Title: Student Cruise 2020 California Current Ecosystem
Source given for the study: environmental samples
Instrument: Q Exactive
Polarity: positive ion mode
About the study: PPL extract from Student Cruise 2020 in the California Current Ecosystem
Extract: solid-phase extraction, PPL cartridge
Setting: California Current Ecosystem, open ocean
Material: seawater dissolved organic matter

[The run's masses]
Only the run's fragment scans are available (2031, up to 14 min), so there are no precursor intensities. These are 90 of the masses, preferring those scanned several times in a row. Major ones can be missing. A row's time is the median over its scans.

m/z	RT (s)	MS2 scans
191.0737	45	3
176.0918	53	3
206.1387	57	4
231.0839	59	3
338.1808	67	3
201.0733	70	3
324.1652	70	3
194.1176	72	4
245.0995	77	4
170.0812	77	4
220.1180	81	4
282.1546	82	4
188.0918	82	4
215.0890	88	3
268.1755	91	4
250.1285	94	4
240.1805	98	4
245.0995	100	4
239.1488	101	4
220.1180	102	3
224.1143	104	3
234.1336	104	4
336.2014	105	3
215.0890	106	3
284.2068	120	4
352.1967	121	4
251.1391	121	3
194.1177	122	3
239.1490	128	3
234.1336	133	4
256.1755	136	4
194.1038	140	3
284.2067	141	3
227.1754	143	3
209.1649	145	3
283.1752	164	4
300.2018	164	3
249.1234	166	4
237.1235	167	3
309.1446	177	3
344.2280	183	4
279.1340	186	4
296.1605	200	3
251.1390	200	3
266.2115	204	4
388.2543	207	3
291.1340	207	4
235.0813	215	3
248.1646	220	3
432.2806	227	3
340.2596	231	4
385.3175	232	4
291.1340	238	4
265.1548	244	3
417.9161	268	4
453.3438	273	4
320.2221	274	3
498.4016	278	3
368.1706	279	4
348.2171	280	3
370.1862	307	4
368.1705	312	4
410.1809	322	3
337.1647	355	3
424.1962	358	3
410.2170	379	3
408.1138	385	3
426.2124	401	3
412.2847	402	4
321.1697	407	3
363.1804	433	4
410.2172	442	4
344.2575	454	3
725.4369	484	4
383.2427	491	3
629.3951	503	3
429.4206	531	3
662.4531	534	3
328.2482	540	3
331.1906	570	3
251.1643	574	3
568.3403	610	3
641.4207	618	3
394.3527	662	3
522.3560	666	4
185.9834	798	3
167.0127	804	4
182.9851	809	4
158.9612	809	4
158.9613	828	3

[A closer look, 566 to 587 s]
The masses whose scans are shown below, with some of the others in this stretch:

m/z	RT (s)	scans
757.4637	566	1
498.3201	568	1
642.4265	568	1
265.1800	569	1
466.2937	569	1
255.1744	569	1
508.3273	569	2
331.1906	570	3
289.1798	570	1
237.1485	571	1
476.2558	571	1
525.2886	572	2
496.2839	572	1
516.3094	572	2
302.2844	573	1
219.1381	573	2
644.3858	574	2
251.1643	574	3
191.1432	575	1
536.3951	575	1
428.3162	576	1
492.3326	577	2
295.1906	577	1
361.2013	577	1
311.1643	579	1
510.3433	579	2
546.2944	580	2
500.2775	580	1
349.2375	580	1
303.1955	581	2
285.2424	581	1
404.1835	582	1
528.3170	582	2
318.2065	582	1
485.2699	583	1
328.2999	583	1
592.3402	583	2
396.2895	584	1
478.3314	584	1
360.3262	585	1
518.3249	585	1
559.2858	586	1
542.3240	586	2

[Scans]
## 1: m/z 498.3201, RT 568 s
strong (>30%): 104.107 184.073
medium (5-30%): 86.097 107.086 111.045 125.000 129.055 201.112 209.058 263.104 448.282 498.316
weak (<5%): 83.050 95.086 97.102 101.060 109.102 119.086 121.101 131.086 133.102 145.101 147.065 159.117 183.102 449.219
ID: Tentatively the lipid LPC 15:0;O (C23H48NO8P, [M+H]+). Confidence 0.83.
Annotated peaks:
  m/z 86.097 C5H12N+
  m/z 95.086 C7H11+
  m/z 101.060 C5H9O2+
  m/z 104.107 C5H14NO+
  m/z 107.086 C8H11+
  m/z 111.045 C6H7O2+
  m/z 119.086 C9H11+
  m/z 125.000 C2H6O4P+
  m/z 129.055 C6H9O3+
  m/z 184.073 C5H15NO4P+
  m/z 209.058 C7H14O5P+
  m/z 263.104 C11H20O5P+
  m/z 498.316 C23H49NO8P+ precursor

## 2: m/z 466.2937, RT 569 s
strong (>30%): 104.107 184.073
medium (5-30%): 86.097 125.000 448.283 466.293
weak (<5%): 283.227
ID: Lipid: LPC 14:1 (C22H44NO7P, [M+H]+). Double-bond position and branching are not determined.
Annotated peaks:
  m/z 86.097 C5H12N+
  m/z 104.107 C5H14NO+
  m/z 125.000 C2H6O4P+
  m/z 184.073 C5H15NO4P+
  m/z 448.283 C22H43NO6P+
  m/z 466.293 C22H45NO7P+ precursor

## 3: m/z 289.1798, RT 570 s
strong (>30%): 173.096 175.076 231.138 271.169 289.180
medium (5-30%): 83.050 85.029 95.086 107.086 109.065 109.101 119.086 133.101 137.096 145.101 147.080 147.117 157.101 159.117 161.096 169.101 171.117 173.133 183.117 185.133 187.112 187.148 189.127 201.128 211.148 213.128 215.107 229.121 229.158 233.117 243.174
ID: The ion is C18H25O3+. Confidence 1.00. Class: Prenol lipids.
Annotated peaks:
  m/z 83.050 C5H7O+
  m/z 85.029 C4H5O2+
  m/z 95.086 C7H11+
  m/z 107.086 C8H11+
  m/z 109.065 C7H9O+
  m/z 109.101 C8H13+
  m/z 119.086 C9H11+
  m/z 137.096 C9H13O+
  m/z 145.101 C11H13+
  m/z 147.080 C10H11O+
  m/z 147.117 C11H15+
  m/z 157.101 C12H13+
  m/z 159.117 C12H15+
  m/z 161.096 C11H13O+
  m/z 169.101 C13H13+
  m/z 171.117 C13H15+
  m/z 173.096 C12H13O+
  m/z 173.133 C13H17+
  m/z 175.076 C11H11O2+
  m/z 183.117 C14H15+
  m/z 185.133 C14H17+
  m/z 187.112 C13H15O+
  m/z 187.148 C14H19+
  m/z 189.127 C13H17O+
  m/z 201.128 C14H17O+
  m/z 211.148 C16H19+
  m/z 213.128 C15H17O+
  m/z 215.107 C14H15O2+
  m/z 231.138 C15H19O2+
  m/z 243.174 C17H23O+
  m/z 289.180 C18H25O3+ precursor

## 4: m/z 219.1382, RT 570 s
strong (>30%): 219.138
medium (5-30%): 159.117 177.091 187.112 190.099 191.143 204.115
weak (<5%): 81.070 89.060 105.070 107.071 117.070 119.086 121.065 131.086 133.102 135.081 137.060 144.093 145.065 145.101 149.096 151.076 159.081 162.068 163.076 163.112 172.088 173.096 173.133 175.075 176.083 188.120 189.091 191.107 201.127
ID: The ion is C14H19O2+. Confidence 1.00.
Annotated peaks:
  m/z 81.070 C6H9+
  m/z 105.070 C8H9+
  m/z 117.070 C9H9+
  m/z 119.086 C9H11+
  m/z 121.065 C8H9O+
  m/z 131.086 C10H11+
  m/z 135.081 C9H11O+
  m/z 137.060 C8H9O2+
  m/z 145.065 C10H9O+
  m/z 145.101 C11H13+
  m/z 149.096 C10H13O+
  m/z 151.076 C9H11O2+
  m/z 159.081 C11H11O+
  m/z 159.117 C12H15+
  m/z 163.076 C10H11O2+
  m/z 163.112 C11H15O+
  m/z 172.088 C12H12O+•
  m/z 173.096 C12H13O+
  m/z 173.133 C13H17+
  m/z 175.075 C11H11O2+
  m/z 176.083 C11H12O2+•
  m/z 177.091 C11H13O2+
  m/z 187.112 C13H15O+
  m/z 188.120 C13H16O+•
  m/z 189.091 C12H13O2+
  m/z 190.099 C12H14O2+•
  m/z 191.107 C12H15O2+
  m/z 191.143 C13H19O+
  m/z 201.127 C14H17O+
  m/z 204.115 C13H16O2+•
  m/z 219.138 C14H19O2+ precursor

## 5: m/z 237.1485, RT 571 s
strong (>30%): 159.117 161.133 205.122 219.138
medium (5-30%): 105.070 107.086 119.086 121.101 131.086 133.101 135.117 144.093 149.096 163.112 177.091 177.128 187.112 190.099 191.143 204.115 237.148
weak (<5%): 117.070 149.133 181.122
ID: Ion C14H21O3+, likely [M+H]+ of C14H20O3; structure open. Confidence 0.90.
Annotated peaks:
  m/z 105.070 C8H9+
  m/z 107.086 C8H11+
  m/z 117.070 C9H9+
  m/z 119.086 C9H11+
  m/z 121.101 C9H13+
  m/z 131.086 C10H11+
  m/z 135.117 C10H15+
  m/z 149.096 C10H13O+
  m/z 159.117 C12H15+
  m/z 161.133 C12H17+
  m/z 163.112 C11H15O+
  m/z 177.091 C11H13O2+
  m/z 177.128 C12H17O+
  m/z 187.112 C13H15O+
  m/z 191.143 C13H19O+
  m/z 205.122 C13H17O2+
  m/z 219.138 C14H19O2+
  m/z 237.148 C14H21O3+ precursor

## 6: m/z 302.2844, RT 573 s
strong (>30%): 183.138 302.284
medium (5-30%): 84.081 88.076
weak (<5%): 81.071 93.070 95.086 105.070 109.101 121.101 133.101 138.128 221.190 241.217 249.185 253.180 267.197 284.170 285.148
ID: Fragments with one fitting formula: 138.128 C9H16N+, 95.086 C7H11+, 88.076 C4H10NO+, 84.081 C5H10N+.

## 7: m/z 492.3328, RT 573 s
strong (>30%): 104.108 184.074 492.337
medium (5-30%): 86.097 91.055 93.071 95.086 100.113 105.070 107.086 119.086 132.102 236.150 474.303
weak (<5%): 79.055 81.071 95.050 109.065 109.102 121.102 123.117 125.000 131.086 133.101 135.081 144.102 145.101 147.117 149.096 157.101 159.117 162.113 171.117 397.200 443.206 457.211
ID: [M+H]+ of LDGTS 18:5, C28H45NO6 (rule-based lipid annotation).
Annotated peaks:
  m/z 81.071 C6H9+
  m/z 91.055 C7H7+
  m/z 93.071 C7H9+
  m/z 95.050 C6H7O+
  m/z 95.086 C7H11+
  m/z 100.113 C6H14N+
  m/z 105.070 C8H9+
  m/z 107.086 C8H11+
  m/z 109.065 C7H9O+
  m/z 119.086 C9H11+
  m/z 121.102 C9H13+
  m/z 132.102 C6H14NO2+
  m/z 144.102 C7H14NO2+
  m/z 145.101 C11H13+
  m/z 147.117 C11H15+
  m/z 149.096 C10H13O+
  m/z 157.101 C12H13+
  m/z 159.117 C12H15+
  m/z 162.113 C7H16NO3+
  m/z 236.150 C10H22NO5+
  m/z 492.337 C28H46NO6+ precursor

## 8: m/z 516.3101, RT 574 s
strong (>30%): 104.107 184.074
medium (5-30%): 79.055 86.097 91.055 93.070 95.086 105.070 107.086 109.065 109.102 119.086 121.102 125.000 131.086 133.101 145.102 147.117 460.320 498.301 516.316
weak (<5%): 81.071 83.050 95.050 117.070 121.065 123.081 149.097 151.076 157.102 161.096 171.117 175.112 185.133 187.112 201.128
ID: Level 3: LPC 18:4 | C26H46NO7P | [M+H]+. The chain is known only by its carbons and double bonds.
Annotated peaks:
  m/z 79.055 C6H7+
  m/z 81.071 C6H9+
  m/z 83.050 C5H7O+
  m/z 86.097 C5H12N+
  m/z 91.055 C7H7+
  m/z 93.070 C7H9+
  m/z 95.050 C6H7O+
  m/z 95.086 C7H11+
  m/z 104.107 C5H14NO+
  m/z 105.070 C8H9+
  m/z 107.086 C8H11+
  m/z 109.065 C7H9O+
  m/z 109.102 C8H13+
  m/z 119.086 C9H11+
  m/z 121.065 C8H9O+
  m/z 121.102 C9H13+
  m/z 125.000 C2H6O4P+
  m/z 131.086 C10H11+
  m/z 145.102 C11H13+
  m/z 147.117 C11H15+
  m/z 157.102 C12H13+
  m/z 175.112 C12H15O+
  m/z 184.074 C5H15NO4P+
  m/z 460.320 C24H47NO5P+
  m/z 498.301 C26H45NO6P+
  m/z 516.316 C26H47NO7P+ precursor

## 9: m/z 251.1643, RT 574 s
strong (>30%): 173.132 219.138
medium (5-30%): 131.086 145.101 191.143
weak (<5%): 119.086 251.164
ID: Ion C15H23O3+, likely [M+H]+ of C15H22O3; structure open. Confidence 0.96.
Chance of each structure for C15H22O3 [M+H]+:
  C=C1C2CCC(C)(C)C1CCC(=O)C2C(=O)OC 6%
  3-(2-adamantyl)-2-(methoxymethyl)prop-2-enoic acid, COCC(=CC1C2CC3CC(C2)CC1C3)C(=O)O 4%
  none of these 90%
Annotated peaks:
  m/z 131.086 C10H11+
  m/z 145.101 C11H13+
  m/z 173.132 C13H17+
  m/z 191.143 C13H19O+
  m/z 219.138 C14H19O2+
  m/z 251.164 C15H23O3+ precursor

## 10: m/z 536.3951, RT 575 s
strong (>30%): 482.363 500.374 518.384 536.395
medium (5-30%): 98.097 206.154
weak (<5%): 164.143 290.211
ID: The ion is C31H54NO6+. Confidence 0.99.
Annotated peaks:
  m/z 98.097 C6H12N+
  m/z 206.154 C13H20NO+
  m/z 482.363 C31H48NO3+
  m/z 500.374 C31H50NO4+
  m/z 518.384 C31H52NO5+
  m/z 536.395 C31H54NO6+ precursor

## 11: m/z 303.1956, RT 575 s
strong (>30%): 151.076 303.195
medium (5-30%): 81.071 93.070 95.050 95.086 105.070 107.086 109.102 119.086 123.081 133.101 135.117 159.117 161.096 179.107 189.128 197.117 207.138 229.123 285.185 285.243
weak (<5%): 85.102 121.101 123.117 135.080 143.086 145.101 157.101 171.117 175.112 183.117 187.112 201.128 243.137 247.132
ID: The ion is C19H27O3+. Confidence 1.00.
Annotated peaks:
  m/z 81.071 C6H9+
  m/z 85.102 C6H13+
  m/z 93.070 C7H9+
  m/z 95.050 C6H7O+
  m/z 95.086 C7H11+
  m/z 105.070 C8H9+
  m/z 107.086 C8H11+
  m/z 109.102 C8H13+
  m/z 119.086 C9H11+
  m/z 121.101 C9H13+
  m/z 123.081 C8H11O+
  m/z 123.117 C9H15+
  m/z 135.080 C9H11O+
  m/z 135.117 C10H15+
  m/z 143.086 C11H11+
  m/z 145.101 C11H13+
  m/z 151.076 C9H11O2+
  m/z 157.101 C12H13+
  m/z 159.117 C12H15+
  m/z 161.096 C11H13O+
  m/z 171.117 C13H15+
  m/z 175.112 C12H15O+
  m/z 179.107 C11H15O2+
  m/z 183.117 C14H15+
  m/z 187.112 C13H15O+
  m/z 189.128 C13H17O+
  m/z 197.117 C11H17O3+
  m/z 201.128 C14H17O+
  m/z 207.138 C13H19O2+
  m/z 229.123 C15H17O2+
  m/z 303.195 C19H27O3+ precursor

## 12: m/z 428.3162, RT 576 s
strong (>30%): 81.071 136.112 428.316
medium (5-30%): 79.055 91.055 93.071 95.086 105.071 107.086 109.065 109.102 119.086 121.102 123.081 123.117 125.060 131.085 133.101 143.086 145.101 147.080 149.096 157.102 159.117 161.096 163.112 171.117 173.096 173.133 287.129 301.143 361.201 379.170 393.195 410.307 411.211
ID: The ion is C27H42NO3+. Confidence 1.00.
Annotated peaks:
  m/z 79.055 C6H7+
  m/z 81.071 C6H9+
  m/z 91.055 C7H7+
  m/z 93.071 C7H9+
  m/z 95.086 C7H11+
  m/z 105.071 C8H9+
  m/z 107.086 C8H11+
  m/z 109.065 C7H9O+
  m/z 109.102 C8H13+
  m/z 119.086 C9H11+
  m/z 121.102 C9H13+
  m/z 123.081 C8H11O+
  m/z 123.117 C9H15+
  m/z 125.060 C7H9O2+
  m/z 131.085 C10H11+
  m/z 136.112 C9H14N+
  m/z 143.086 C11H11+
  m/z 145.101 C11H13+
  m/z 147.080 C10H11O+
  m/z 149.096 C10H13O+
  m/z 157.102 C12H13+
  m/z 159.117 C12H15+
  m/z 161.096 C11H13O+
  m/z 163.112 C11H15O+
  m/z 171.117 C13H15+
  m/z 173.096 C12H13O+
  m/z 173.133 C13H17+
  m/z 410.307 C27H40NO2+
  m/z 428.316 C27H42NO3+ precursor

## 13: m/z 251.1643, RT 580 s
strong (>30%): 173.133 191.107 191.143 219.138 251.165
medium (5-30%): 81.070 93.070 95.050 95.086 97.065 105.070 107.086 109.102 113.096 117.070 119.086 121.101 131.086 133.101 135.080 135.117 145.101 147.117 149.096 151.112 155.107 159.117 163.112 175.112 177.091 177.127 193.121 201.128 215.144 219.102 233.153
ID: Ion C15H23O3+, likely [M+H]+ of C15H22O3; structure open. Confidence 0.96.
Annotated peaks:
  m/z 81.070 C6H9+
  m/z 93.070 C7H9+
  m/z 95.050 C6H7O+
  m/z 95.086 C7H11+
  m/z 97.065 C6H9O+
  m/z 105.070 C8H9+
  m/z 107.086 C8H11+
  m/z 109.102 C8H13+
  m/z 113.096 C7H13O+
  m/z 117.070 C9H9+
  m/z 119.086 C9H11+
  m/z 121.101 C9H13+
  m/z 131.086 C10H11+
  m/z 135.080 C9H11O+
  m/z 135.117 C10H15+
  m/z 145.101 C11H13+
  m/z 147.117 C11H15+
  m/z 149.096 C10H13O+
  m/z 151.112 C10H15O+
  m/z 155.107 C9H15O2+
  m/z 159.117 C12H15+
  m/z 163.112 C11H15O+
  m/z 173.133 C13H17+
  m/z 175.112 C12H15O+
  m/z 177.091 C11H13O2+
  m/z 177.127 C12H17O+
  m/z 191.107 C12H15O2+
  m/z 191.143 C13H19O+
  m/z 201.128 C14H17O+
  m/z 215.144 C15H19O+
  m/z 219.138 C14H19O2+
  m/z 251.165 C15H23O3+ precursor

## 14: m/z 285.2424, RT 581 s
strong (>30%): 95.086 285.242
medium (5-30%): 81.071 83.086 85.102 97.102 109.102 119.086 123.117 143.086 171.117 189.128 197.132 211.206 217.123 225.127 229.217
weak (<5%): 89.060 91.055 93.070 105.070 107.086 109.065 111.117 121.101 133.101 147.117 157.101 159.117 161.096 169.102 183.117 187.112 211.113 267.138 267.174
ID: The ion is C17H33O3+. Confidence 0.99.
Annotated peaks:
  m/z 81.071 C6H9+
  m/z 83.086 C6H11+
  m/z 85.102 C6H13+
  m/z 91.055 C7H7+
  m/z 93.070 C7H9+
  m/z 95.086 C7H11+
  m/z 97.102 C7H13+
  m/z 105.070 C8H9+
  m/z 107.086 C8H11+
  m/z 109.065 C7H9O+
  m/z 109.102 C8H13+
  m/z 111.117 C8H15+
  m/z 119.086 C9H11+
  m/z 121.101 C9H13+
  m/z 123.117 C9H15+
  m/z 147.117 C11H15+
  m/z 211.206 C14H27O+
  m/z 229.217 C14H29O2+
  m/z 285.242 C17H33O3+ precursor

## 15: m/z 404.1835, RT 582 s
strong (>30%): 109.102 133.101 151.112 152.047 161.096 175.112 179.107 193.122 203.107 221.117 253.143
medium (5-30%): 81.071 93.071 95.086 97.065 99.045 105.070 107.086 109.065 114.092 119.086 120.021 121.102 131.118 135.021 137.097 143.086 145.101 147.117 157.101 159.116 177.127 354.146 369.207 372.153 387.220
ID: Fragments with one fitting formula: 157.101 C12H13+, 147.117 C11H15+, 145.101 C11H13+, 143.086 C11H11+, 137.097 C9H13O+, 131.118 C6H15N2O+, 121.102 C9H13+, 119.086 C9H11+, 114.092 C6H12NO+, 109.102 C8H13+, 109.065 C7H9O+, 107.086 C8H11+, 105.070 C8H9+, 99.045 C5H7O2+, 97.065 C6H9O+, 95.086 C7H11+, 93.071 C7H9+, 81.071 C6H9+.

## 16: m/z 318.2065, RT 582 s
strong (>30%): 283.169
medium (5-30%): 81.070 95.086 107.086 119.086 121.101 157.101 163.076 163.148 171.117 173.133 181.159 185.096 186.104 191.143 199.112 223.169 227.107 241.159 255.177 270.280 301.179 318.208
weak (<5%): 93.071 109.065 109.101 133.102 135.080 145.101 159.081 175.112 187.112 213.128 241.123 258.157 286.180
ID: The ion is C19H28NO3+. Confidence 1.00.
Annotated peaks:
  m/z 81.070 C6H9+
  m/z 93.071 C7H9+
  m/z 95.086 C7H11+
  m/z 107.086 C8H11+
  m/z 109.065 C7H9O+
  m/z 109.101 C8H13+
  m/z 119.086 C9H11+
  m/z 121.101 C9H13+
  m/z 135.080 C9H11O+
  m/z 145.101 C11H13+
  m/z 157.101 C12H13+
  m/z 159.081 C11H11O+
  m/z 163.076 C10H11O2+
  m/z 163.148 C12H19+
  m/z 171.117 C13H15+
  m/z 173.133 C13H17+
  m/z 181.159 C12H21O+
  m/z 185.096 C13H13O+
  m/z 187.112 C13H15O+
  m/z 191.143 C13H19O+
  m/z 199.112 C14H15O+
  m/z 213.128 C15H17O+
  m/z 223.169 C14H23O2+
  m/z 241.123 C16H17O2+
  m/z 241.159 C17H21O+
  m/z 283.169 C19H23O2+
  m/z 286.180 C18H24NO2+
  m/z 318.208 C19H28NO3+ precursor

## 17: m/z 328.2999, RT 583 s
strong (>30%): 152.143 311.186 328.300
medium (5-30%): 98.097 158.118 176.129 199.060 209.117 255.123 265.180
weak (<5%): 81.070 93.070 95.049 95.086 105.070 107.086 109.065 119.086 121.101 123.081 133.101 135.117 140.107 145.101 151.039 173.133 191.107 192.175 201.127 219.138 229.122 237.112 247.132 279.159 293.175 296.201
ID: Fragments with one fitting formula: 173.133 C13H17+, 152.143 C10H18N+, 135.117 C10H15+, 123.081 C8H11O+, 121.101 C9H13+, 119.086 C9H11+, 109.065 C7H9O+, 107.086 C8H11+, 105.070 C8H9+, 98.097 C6H12N+, 95.086 C7H11+, 95.049 C6H7O+, 93.070 C7H9+, 81.070 C6H9+.

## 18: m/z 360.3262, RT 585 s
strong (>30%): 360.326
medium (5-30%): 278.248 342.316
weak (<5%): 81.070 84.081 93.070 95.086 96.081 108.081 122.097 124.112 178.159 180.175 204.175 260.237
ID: The ion is C24H42NO+. Confidence 0.99.
Annotated peaks:
  m/z 81.070 C6H9+
  m/z 84.081 C5H10N+
  m/z 93.070 C7H9+
  m/z 95.086 C7H11+
  m/z 96.081 C6H10N+
  m/z 108.081 C7H10N+
  m/z 122.097 C8H12N+
  m/z 124.112 C8H14N+
  m/z 178.159 C12H20N+
  m/z 180.175 C12H22N+
  m/z 204.175 C14H22N+
  m/z 260.237 C18H30N+
  m/z 278.248 C18H32NO+
  m/z 342.316 C24H40N+
  m/z 360.326 C24H42NO+ precursor

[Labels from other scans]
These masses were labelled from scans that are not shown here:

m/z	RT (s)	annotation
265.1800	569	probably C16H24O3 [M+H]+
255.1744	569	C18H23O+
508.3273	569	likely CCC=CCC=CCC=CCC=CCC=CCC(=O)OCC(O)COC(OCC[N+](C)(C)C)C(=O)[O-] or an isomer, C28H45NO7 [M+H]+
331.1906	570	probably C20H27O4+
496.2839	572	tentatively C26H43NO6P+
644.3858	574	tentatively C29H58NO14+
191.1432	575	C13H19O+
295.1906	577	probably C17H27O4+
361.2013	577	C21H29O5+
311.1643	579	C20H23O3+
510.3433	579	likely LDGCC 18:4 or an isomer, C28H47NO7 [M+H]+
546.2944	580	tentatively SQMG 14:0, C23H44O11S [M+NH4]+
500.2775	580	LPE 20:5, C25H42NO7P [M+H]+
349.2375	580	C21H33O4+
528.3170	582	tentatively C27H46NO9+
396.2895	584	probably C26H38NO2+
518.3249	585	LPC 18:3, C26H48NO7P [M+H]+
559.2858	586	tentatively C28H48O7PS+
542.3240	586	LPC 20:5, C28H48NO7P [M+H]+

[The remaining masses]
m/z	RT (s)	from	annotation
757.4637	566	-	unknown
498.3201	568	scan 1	tentatively LPC 15:0;O, C23H48NO8P [M+H]+
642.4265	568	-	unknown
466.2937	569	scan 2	LPC 14:1, C22H44NO7P [M+H]+
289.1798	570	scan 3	C18H25O3+
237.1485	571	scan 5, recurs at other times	probably C14H20O3 [M+H]+ (perhaps background, or a peak's tail)
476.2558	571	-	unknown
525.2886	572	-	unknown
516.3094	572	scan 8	LPC 18:4, C26H46NO7P [M+H]+
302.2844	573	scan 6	unknown
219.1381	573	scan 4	C14H19O2+
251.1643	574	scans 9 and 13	probably C15H22O3 [M+H]+
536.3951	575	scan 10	C31H54NO6+
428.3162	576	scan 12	C27H42NO3+
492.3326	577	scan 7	LDGTS 18:5, C28H45NO6 [M+H]+
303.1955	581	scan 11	C19H27O3+
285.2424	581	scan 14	C17H33O3+
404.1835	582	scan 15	unknown
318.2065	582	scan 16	C19H28NO3+
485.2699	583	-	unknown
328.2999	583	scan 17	unknown
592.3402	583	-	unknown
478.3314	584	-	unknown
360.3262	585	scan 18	C24H42NO+